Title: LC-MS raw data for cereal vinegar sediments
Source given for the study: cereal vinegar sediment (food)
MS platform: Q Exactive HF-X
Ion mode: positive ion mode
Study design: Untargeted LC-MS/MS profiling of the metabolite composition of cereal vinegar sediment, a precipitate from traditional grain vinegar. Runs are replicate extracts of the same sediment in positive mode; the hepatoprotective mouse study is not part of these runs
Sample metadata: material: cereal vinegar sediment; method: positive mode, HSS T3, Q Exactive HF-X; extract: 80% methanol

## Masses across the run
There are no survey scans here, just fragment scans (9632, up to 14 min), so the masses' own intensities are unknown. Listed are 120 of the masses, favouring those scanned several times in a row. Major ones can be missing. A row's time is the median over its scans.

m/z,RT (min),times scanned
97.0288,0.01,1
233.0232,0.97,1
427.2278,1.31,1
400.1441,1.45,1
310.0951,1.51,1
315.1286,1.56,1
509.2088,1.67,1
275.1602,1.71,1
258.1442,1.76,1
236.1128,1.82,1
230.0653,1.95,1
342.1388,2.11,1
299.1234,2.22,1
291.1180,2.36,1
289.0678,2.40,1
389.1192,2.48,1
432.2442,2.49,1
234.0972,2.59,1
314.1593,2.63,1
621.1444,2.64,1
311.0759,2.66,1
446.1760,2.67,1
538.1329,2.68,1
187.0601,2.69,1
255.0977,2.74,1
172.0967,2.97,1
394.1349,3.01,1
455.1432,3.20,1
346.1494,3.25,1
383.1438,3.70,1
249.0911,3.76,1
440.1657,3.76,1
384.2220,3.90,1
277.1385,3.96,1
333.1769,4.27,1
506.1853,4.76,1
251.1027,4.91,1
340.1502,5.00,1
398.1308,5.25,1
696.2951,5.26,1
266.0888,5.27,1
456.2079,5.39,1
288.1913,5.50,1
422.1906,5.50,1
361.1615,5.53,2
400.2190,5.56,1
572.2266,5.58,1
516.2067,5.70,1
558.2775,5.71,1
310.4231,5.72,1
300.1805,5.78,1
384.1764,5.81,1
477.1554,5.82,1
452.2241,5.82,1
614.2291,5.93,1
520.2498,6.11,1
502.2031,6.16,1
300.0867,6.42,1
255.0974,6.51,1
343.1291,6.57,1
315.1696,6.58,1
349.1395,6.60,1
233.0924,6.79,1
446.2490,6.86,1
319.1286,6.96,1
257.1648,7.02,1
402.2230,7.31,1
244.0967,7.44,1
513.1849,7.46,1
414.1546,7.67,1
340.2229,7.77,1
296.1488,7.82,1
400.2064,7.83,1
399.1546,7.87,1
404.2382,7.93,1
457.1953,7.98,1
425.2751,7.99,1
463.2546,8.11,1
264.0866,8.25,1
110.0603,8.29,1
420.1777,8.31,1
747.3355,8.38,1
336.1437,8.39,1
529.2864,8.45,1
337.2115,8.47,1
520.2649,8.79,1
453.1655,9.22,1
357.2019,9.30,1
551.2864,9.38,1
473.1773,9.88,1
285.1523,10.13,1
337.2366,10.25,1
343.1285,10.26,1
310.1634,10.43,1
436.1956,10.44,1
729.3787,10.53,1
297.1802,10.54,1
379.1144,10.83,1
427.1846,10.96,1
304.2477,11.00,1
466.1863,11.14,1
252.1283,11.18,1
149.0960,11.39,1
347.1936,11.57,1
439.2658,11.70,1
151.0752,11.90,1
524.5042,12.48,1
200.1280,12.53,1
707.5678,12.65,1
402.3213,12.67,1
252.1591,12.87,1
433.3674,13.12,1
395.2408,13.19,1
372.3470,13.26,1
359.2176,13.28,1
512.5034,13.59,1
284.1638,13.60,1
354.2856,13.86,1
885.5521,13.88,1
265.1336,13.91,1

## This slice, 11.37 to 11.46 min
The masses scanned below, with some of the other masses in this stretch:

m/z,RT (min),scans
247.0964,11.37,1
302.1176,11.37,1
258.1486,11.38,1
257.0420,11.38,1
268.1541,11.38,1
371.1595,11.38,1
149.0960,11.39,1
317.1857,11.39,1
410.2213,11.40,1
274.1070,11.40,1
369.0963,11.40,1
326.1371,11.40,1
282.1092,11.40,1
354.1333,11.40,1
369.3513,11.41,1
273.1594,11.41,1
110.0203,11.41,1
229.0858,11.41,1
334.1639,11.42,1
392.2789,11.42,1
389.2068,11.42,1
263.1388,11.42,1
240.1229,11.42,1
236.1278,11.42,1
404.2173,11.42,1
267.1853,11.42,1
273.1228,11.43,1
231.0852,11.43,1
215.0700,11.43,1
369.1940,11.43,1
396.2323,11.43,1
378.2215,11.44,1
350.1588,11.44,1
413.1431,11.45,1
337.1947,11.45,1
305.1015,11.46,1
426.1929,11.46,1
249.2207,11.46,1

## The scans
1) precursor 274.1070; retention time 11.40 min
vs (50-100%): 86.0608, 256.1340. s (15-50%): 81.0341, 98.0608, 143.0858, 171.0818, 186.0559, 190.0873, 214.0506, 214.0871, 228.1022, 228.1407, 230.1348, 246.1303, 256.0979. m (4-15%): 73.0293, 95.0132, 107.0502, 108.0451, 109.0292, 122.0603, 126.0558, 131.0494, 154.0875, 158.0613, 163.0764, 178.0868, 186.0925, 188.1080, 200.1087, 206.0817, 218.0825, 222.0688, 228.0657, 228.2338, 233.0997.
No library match. Formula: undetermined. Precursor loses H2O to 256.0979, CH2O2 to 228.1022, C2H4O2 to 214.0871, C3H2O3 to 188.1080. Fragments with one fitting formula: 143.0858 C11H11+, 131.0494 C9H7O+, 126.0558 C6H8NO2+, 122.0603 C7H8NO+, 109.0292 C6H5O2+, 108.0451 C6H6NO+, 98.0608 C5H8NO+, 95.0132 C5H3O2+, 86.0608 C4H8NO+, 81.0341 C5H5O+, 73.0293 C3H5O2+.

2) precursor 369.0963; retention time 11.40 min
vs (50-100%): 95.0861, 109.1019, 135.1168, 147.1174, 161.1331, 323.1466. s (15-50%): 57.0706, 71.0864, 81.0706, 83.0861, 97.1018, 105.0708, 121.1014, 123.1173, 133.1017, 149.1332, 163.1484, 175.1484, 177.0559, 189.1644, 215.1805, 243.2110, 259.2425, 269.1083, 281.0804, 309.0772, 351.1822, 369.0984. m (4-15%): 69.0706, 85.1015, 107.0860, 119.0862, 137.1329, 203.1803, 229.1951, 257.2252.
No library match. Formula: undetermined. Precursor loses C2H4O2 to 309.0772. Fragments with one fitting formula: 163.1484 C12H19+, 161.1331 C12H17+, 149.1332 C11H17+, 147.1174 C11H15+, 137.1329 C10H17+, 133.1017 C10H13+, 123.1173 C9H15+, 121.1014 C9H13+, 119.0862 C9H11+, 109.1019 C8H13+, 107.0860 C8H11+, 105.0708 C8H9+, 97.1018 C7H13+, 95.0861 C7H11+, 85.1015 C6H13+, 83.0861 C6H11+, 81.0706 C6H9+, 71.0864 C5H11+, 69.0706 C5H9+, 57.0706 C4H9+.

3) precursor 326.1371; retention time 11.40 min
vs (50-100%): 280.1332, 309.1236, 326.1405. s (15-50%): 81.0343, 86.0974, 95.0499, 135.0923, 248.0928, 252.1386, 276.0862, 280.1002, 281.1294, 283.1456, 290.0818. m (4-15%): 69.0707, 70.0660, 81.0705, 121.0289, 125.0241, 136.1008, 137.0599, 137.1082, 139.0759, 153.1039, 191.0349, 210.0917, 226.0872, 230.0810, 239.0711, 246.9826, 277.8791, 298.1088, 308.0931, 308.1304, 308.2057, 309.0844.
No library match. Formula: undetermined. Precursor loses CH2O2 to 280.1332, C2H2O3 to 252.1386. Fragments with one fitting formula: 137.1082 C8H13N2+, 135.0923 C8H11N2+, 125.0241 C6H5O3+, 95.0499 C6H7O+, 81.0705 C6H9+, 81.0343 C5H5O+, 69.0707 C5H9+.

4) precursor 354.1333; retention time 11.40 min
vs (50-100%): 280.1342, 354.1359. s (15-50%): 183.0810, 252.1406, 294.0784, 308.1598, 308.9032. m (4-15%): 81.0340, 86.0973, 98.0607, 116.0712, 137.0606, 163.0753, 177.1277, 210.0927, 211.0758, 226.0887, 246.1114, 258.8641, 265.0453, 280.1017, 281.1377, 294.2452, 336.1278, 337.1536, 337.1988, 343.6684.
Ion formula probably C20H20NO5+. This ion alone may not settle the call. (p = 0.71).
Annotated peaks:
m/z 81.0340 C5H5O+
m/z 86.0973 C5H12N+
m/z 98.0607 C5H8NO+
m/z 116.0712 C5H10NO2+
m/z 137.0606 C8H9O2+
m/z 163.0753 C10H11O2+
m/z 183.0810 C13H11O+
m/z 210.0927 C14H12NO+
m/z 211.0758 C14H11O2+
m/z 280.1342 C18H18NO2+ (loss of C2H2O3)
m/z 294.0784 C17H12NO4+ (loss of C3H8O)
m/z 354.1359 C20H20NO5+ (precursor)

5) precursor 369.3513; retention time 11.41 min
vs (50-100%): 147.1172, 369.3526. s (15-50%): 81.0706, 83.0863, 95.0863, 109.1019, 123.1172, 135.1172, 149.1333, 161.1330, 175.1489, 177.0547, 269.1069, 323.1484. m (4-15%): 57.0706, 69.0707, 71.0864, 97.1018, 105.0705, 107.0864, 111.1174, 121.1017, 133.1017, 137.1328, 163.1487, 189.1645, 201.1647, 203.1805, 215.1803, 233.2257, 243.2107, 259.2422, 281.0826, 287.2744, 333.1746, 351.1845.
Formula only (level 4): ion C27H45+; adduct uncertain.
Annotated peaks:
m/z 57.0706 C4H9+
m/z 69.0707 C5H9+
m/z 71.0864 C5H11+
m/z 81.0706 C6H9+
m/z 83.0863 C6H11+
m/z 95.0863 C7H11+
m/z 97.1018 C7H13+
m/z 105.0705 C8H9+
m/z 107.0864 C8H11+
m/z 109.1019 C8H13+
m/z 111.1174 C8H15+
m/z 121.1017 C9H13+
m/z 123.1172 C9H15+
m/z 133.1017 C10H13+
m/z 135.1172 C10H15+
m/z 137.1328 C10H17+
m/z 147.1172 C11H15+
m/z 149.1333 C11H17+
m/z 161.1330 C12H17+
m/z 163.1487 C12H19+
m/z 175.1489 C13H19+
m/z 189.1645 C14H21+
m/z 201.1647 C15H21+
m/z 203.1805 C15H23+
m/z 215.1803 C16H23+
m/z 259.2422 C19H31+
m/z 287.2744 C21H35+ (loss of C6H10)
m/z 369.3526 C27H45+ (precursor)

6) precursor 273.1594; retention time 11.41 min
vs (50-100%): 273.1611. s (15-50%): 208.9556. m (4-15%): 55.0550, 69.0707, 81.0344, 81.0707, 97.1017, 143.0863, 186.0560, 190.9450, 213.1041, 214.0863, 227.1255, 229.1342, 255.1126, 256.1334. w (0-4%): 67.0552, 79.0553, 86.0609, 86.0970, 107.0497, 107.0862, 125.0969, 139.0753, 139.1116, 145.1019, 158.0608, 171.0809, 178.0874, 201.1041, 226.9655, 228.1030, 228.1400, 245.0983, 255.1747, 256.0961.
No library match. Formula: undetermined. Precursor loses NH3 to 256.1334, CH3NO to 228.1400, C2H7N to 228.1030, C3H9N to 214.0863. Fragments with one fitting formula: 145.1019 C11H13+, 143.0863 C11H11+, 125.0969 C8H13O+, 107.0862 C8H11+, 107.0497 C7H7O+, 97.1017 C7H13+, 86.0970 C5H12N+, 86.0609 C4H8NO+, 81.0707 C6H9+, 81.0344 C5H5O+, 69.0707 C5H9+. Commonly read as 86.0970 (leucine or isoleucine immonium), though other structures fit.

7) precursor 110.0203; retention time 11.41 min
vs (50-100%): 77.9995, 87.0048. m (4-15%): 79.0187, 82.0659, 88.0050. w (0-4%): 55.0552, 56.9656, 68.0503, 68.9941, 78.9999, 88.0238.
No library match. Formula: undetermined.

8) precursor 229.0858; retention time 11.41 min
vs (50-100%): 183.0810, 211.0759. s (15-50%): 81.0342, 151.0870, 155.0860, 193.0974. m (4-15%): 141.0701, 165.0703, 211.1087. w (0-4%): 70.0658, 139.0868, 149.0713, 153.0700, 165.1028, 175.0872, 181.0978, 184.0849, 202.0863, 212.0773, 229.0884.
Likely formula C14H12O3 ([M+H]+, ion C14H13O3+). (p = 0.87).
Annotated peaks:
m/z 81.0342 C5H5O+
m/z 141.0701 C11H9+ (loss of C3H4O3)
m/z 155.0860 C12H11+ (loss of C2H2O3)
m/z 165.0703 C13H9+ (loss of CH2O2 + H2O)
m/z 183.0810 C13H11O+ (loss of CH2O2)
m/z 211.0759 C14H11O2+ (loss of H2O)
m/z 229.0884 C14H13O3+ (precursor)

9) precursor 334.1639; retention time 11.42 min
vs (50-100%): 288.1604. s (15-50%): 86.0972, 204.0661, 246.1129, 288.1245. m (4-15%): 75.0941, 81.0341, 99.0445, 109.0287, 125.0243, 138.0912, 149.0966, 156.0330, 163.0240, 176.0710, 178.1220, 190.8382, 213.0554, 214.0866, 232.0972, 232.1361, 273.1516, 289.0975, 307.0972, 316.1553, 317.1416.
Ion formula probably C18H24NO5+. (p = 0.59).
Annotated peaks:
m/z 81.0341 C5H5O+
m/z 86.0972 C5H12N+
m/z 99.0445 C5H7O2+
m/z 109.0287 C6H5O2+
m/z 125.0243 C6H5O3+
m/z 138.0912 C8H12NO+
m/z 149.0966 C10H13O+
m/z 176.0710 C10H10NO2+
m/z 204.0661 C11H10NO3+
m/z 214.0866 C13H12NO2+
m/z 232.0972 C13H14NO3+
m/z 246.1129 C14H16NO3+ (loss of C4H8O2)
m/z 288.1245 C16H18NO4+ (loss of C2H6O)
m/z 288.1604 C17H22NO3+ (loss of CH2O2)
m/z 316.1553 C18H22NO4+ (loss of H2O)

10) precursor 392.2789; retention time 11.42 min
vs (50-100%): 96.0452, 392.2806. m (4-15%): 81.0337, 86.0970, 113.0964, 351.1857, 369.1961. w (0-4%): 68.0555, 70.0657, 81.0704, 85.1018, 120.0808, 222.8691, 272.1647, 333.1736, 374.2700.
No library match. Tentative formulas, best first: C23H38NO4+ 0.91. If right, neutral C23H37NO4, [M+H]+. Assuming C23H38NO4+: assigned product ions: 113.0964 C7H13O+, 96.0452 C5H6NO+, 86.0970 C5H12N+, 81.0337 C5H5O+.

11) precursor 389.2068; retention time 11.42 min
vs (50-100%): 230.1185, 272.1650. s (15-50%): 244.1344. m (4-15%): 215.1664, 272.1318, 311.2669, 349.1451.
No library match. Tentative formulas, best first: C21H29N2O5+ 0.75. If right, neutral C21H28N2O5, [M+H]+. Assuming C21H29N2O5+: fragments: 272.1650 C17H22NO2+, 244.1344 C15H18NO2+, 230.1185 C14H16NO2+.

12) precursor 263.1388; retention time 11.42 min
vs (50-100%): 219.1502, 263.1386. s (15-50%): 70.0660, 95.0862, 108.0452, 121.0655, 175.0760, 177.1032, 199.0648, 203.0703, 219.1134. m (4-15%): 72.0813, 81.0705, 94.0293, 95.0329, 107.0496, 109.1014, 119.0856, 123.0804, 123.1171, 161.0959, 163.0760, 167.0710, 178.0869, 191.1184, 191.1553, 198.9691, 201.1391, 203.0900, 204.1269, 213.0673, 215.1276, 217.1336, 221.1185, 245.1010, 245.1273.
Likely formula C14H18N2O3 ([M+H]+, ion C14H19N2O3+). (p = 0.73).
Annotated peaks:
m/z 70.0660 C4H8N+
m/z 72.0813 C4H10N+
m/z 81.0705 C6H9+
m/z 94.0293 C5H4NO+
m/z 95.0862 C7H11+
m/z 107.0496 C7H7O+
m/z 108.0452 C6H6NO+
m/z 109.1014 C8H13+
m/z 119.0856 C9H11+
m/z 121.0655 C8H9O+
m/z 123.0804 C8H11O+
m/z 123.1171 C9H15+
m/z 161.0959 C11H13O+
m/z 163.0760 C10H11O2+
m/z 167.0710 C9H11O3+ (loss of C5H8N2)
m/z 175.0760 C11H11O2+ (loss of C3H8N2O)
m/z 177.1032 C10H13N2O+ (loss of C4H6O2)
m/z 178.0869 C10H12NO2+ (loss of C4H7NO)
m/z 191.1184 C11H15N2O+ (loss of C3H4O2)
m/z 191.1553 C12H19N2+ (loss of C2O3)
m/z 201.1391 C13H17N2+ (loss of CH2O3)
m/z 203.0703 C12H11O3+ (loss of C2H8N2)
m/z 204.1269 C12H16N2O+•
m/z 217.1336 C13H17N2O+ (loss of CH2O2)
m/z 219.1134 C12H15N2O2+ (loss of C2H4O)
m/z 219.1502 C13H19N2O+ (loss of CO2)
m/z 221.1185 C13H17O3+ (loss of CH2N2)
m/z 263.1386 C14H19N2O3+ (precursor)

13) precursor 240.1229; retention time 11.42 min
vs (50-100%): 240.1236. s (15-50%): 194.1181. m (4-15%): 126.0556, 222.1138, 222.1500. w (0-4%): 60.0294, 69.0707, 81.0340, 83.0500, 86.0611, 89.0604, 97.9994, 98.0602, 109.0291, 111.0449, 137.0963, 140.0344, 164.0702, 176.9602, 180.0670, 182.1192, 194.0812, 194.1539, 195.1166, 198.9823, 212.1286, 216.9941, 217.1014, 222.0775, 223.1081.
Likely formula C12H17NO4 ([M+H]+, ion C12H18NO4+). (p = 0.89).
Annotated peaks:
m/z 69.0707 C5H9+
m/z 81.0340 C5H5O+
m/z 83.0500 C5H7O+
m/z 86.0611 C4H8NO+
m/z 89.0604 C4H9O2+
m/z 98.0602 C5H8NO+
m/z 109.0291 C6H5O2+
m/z 111.0449 C6H7O2+
m/z 126.0556 C6H8NO2+
m/z 137.0963 C9H13O+
m/z 140.0344 C6H6NO3+
m/z 180.0670 C9H10NO3+ (loss of C3H8O)
m/z 182.1192 C10H16NO2+ (loss of C2H2O2)
m/z 194.0812 C10H12NO3+ (loss of C2H6O)
m/z 194.1181 C11H16NO2+ (loss of CH2O2)
m/z 212.1286 C11H18NO3+ (loss of CO)
m/z 222.1138 C12H16NO3+ (loss of H2O)
m/z 240.1236 C12H18NO4+ (precursor)

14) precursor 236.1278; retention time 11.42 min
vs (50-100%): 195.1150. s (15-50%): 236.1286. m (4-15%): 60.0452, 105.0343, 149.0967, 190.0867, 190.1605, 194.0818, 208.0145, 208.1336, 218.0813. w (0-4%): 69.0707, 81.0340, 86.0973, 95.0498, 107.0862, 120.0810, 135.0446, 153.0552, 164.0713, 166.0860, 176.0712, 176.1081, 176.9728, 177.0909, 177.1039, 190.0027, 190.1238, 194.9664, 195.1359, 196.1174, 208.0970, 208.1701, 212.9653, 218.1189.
Composition C13H18NO3+; not identified further. This ion alone may not settle the call. Much of the strong signal is not assigned to this ion.

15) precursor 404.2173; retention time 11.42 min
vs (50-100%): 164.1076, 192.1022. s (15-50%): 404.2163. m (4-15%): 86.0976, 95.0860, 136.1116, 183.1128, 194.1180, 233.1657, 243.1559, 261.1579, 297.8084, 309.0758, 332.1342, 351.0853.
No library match. Tentative formulas, best first: C21H30N3O5+ 0.30. Fragments with one fitting formula: 164.1076 C10H14NO+.

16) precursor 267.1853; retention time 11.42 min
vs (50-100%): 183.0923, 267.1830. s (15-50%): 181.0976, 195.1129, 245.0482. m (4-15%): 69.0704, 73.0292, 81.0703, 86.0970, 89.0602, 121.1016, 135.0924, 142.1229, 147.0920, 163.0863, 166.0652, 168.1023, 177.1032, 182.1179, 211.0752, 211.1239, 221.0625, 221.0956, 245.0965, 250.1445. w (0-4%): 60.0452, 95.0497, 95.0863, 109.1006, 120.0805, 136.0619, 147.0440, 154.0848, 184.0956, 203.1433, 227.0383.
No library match. Formula: undetermined. Precursor loses C4H8 to 211.1239. Fragments with one fitting formula: 147.0920 C9H11N2+, 135.0924 C8H11N2+, 121.1016 C9H13+, 95.0863 C7H11+, 89.0602 C4H9O2+, 86.0970 C5H12N+, 81.0703 C6H9+, 69.0704 C5H9+, 60.0452 C2H6NO+.

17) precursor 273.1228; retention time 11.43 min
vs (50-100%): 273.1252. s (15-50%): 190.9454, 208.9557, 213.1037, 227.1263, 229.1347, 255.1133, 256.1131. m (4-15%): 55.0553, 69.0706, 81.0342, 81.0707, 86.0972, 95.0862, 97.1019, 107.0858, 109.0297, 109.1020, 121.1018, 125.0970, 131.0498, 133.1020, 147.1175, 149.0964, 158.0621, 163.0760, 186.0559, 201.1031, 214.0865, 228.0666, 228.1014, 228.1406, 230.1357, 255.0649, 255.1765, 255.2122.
Ion formula probably C15H17N2O3+. A better scan would help confirm this. (p = 0.77).
Annotated peaks:
m/z 55.0553 C4H7+
m/z 69.0706 C5H9+
m/z 81.0342 C5H5O+
m/z 81.0707 C6H9+
m/z 86.0972 C5H12N+
m/z 95.0862 C7H11+
m/z 97.1019 C7H13+
m/z 107.0858 C8H11+
m/z 109.0297 C6H5O2+
m/z 109.1020 C8H13+
m/z 121.1018 C9H13+
m/z 125.0970 C8H13O+
m/z 131.0498 C9H7O+
m/z 133.1020 C10H13+
m/z 147.1175 C11H15+
m/z 149.0964 C10H13O+
m/z 163.0760 C10H11O2+
m/z 186.0559 C11H8NO2+ (loss of C4H9NO)
m/z 201.1031 C12H13N2O+ (loss of C3H4O2)
m/z 213.1037 C13H13N2O+ (loss of C2H4O2)
m/z 214.0865 C13H12NO2+ (loss of C2H5NO)
m/z 228.0666 C13H10NO3+ (loss of C2H7N)
m/z 229.1347 C14H17N2O+ (loss of CO2)
m/z 255.1133 C15H15N2O2+ (loss of H2O)
m/z 273.1252 C15H17N2O3+ (precursor)

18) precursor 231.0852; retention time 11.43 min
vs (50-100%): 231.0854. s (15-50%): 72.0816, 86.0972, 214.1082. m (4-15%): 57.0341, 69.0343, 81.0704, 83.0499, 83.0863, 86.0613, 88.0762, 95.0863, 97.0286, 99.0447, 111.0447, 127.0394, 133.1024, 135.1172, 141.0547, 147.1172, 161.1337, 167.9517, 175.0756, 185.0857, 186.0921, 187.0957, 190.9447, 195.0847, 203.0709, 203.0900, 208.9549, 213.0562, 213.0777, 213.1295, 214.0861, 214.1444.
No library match. Formula: undetermined. Precursor loses CO2 to 187.0957, C5H8O4 to 99.0447. Fragments with one fitting formula: 127.0394 C6H7O3+, 111.0447 C6H7O2+, 99.0447 C5H7O2+, 97.0286 C5H5O2+, 95.0863 C7H11+, 88.0762 C4H10NO+, 83.0863 C6H11+, 83.0499 C5H7O+, 81.0704 C6H9+, 72.0816 C4H10N+, 69.0343 C4H5O+, 57.0341 C3H5O+.

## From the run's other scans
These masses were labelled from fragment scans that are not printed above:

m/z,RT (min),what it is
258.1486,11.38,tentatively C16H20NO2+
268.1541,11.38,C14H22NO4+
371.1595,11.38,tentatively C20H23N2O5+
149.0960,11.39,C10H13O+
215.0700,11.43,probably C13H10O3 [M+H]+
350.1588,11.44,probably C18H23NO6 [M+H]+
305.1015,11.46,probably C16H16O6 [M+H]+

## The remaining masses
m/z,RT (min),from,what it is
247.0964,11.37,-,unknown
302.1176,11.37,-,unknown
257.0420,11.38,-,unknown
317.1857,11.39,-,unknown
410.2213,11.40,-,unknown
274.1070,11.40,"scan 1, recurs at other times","unknown (perhaps background, or a peak's tail)"
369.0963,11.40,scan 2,unknown
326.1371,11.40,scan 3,unknown
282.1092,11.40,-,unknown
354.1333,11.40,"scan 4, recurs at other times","tentatively C20H20NO5+ (perhaps background, or a peak's tail)"
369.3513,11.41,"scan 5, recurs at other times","C27H45+ (perhaps background, or a peak's tail)"
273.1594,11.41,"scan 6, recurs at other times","unknown (perhaps background, or a peak's tail)"
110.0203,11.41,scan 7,unknown
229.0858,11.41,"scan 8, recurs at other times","probably C14H12O3 [M+H]+ (perhaps background, or a peak's tail)"
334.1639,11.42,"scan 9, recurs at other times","tentatively C18H24NO5+ (perhaps background, or a peak's tail)"
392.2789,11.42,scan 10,unknown
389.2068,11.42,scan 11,unknown
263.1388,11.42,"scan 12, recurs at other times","probably C14H18N2O3 [M+H]+ (perhaps background, or a peak's tail)"
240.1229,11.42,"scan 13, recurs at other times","probably C12H17NO4 [M+H]+ (perhaps background, or a peak's tail)"
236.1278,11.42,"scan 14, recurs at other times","probably C13H18NO3+ (the spectrum may be mixed) (perhaps background, or a peak's tail)"
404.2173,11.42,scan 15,unknown
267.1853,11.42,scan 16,unknown
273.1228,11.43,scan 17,tentatively C15H17N2O3+
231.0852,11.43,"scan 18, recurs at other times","unknown (perhaps background, or a peak's tail)"
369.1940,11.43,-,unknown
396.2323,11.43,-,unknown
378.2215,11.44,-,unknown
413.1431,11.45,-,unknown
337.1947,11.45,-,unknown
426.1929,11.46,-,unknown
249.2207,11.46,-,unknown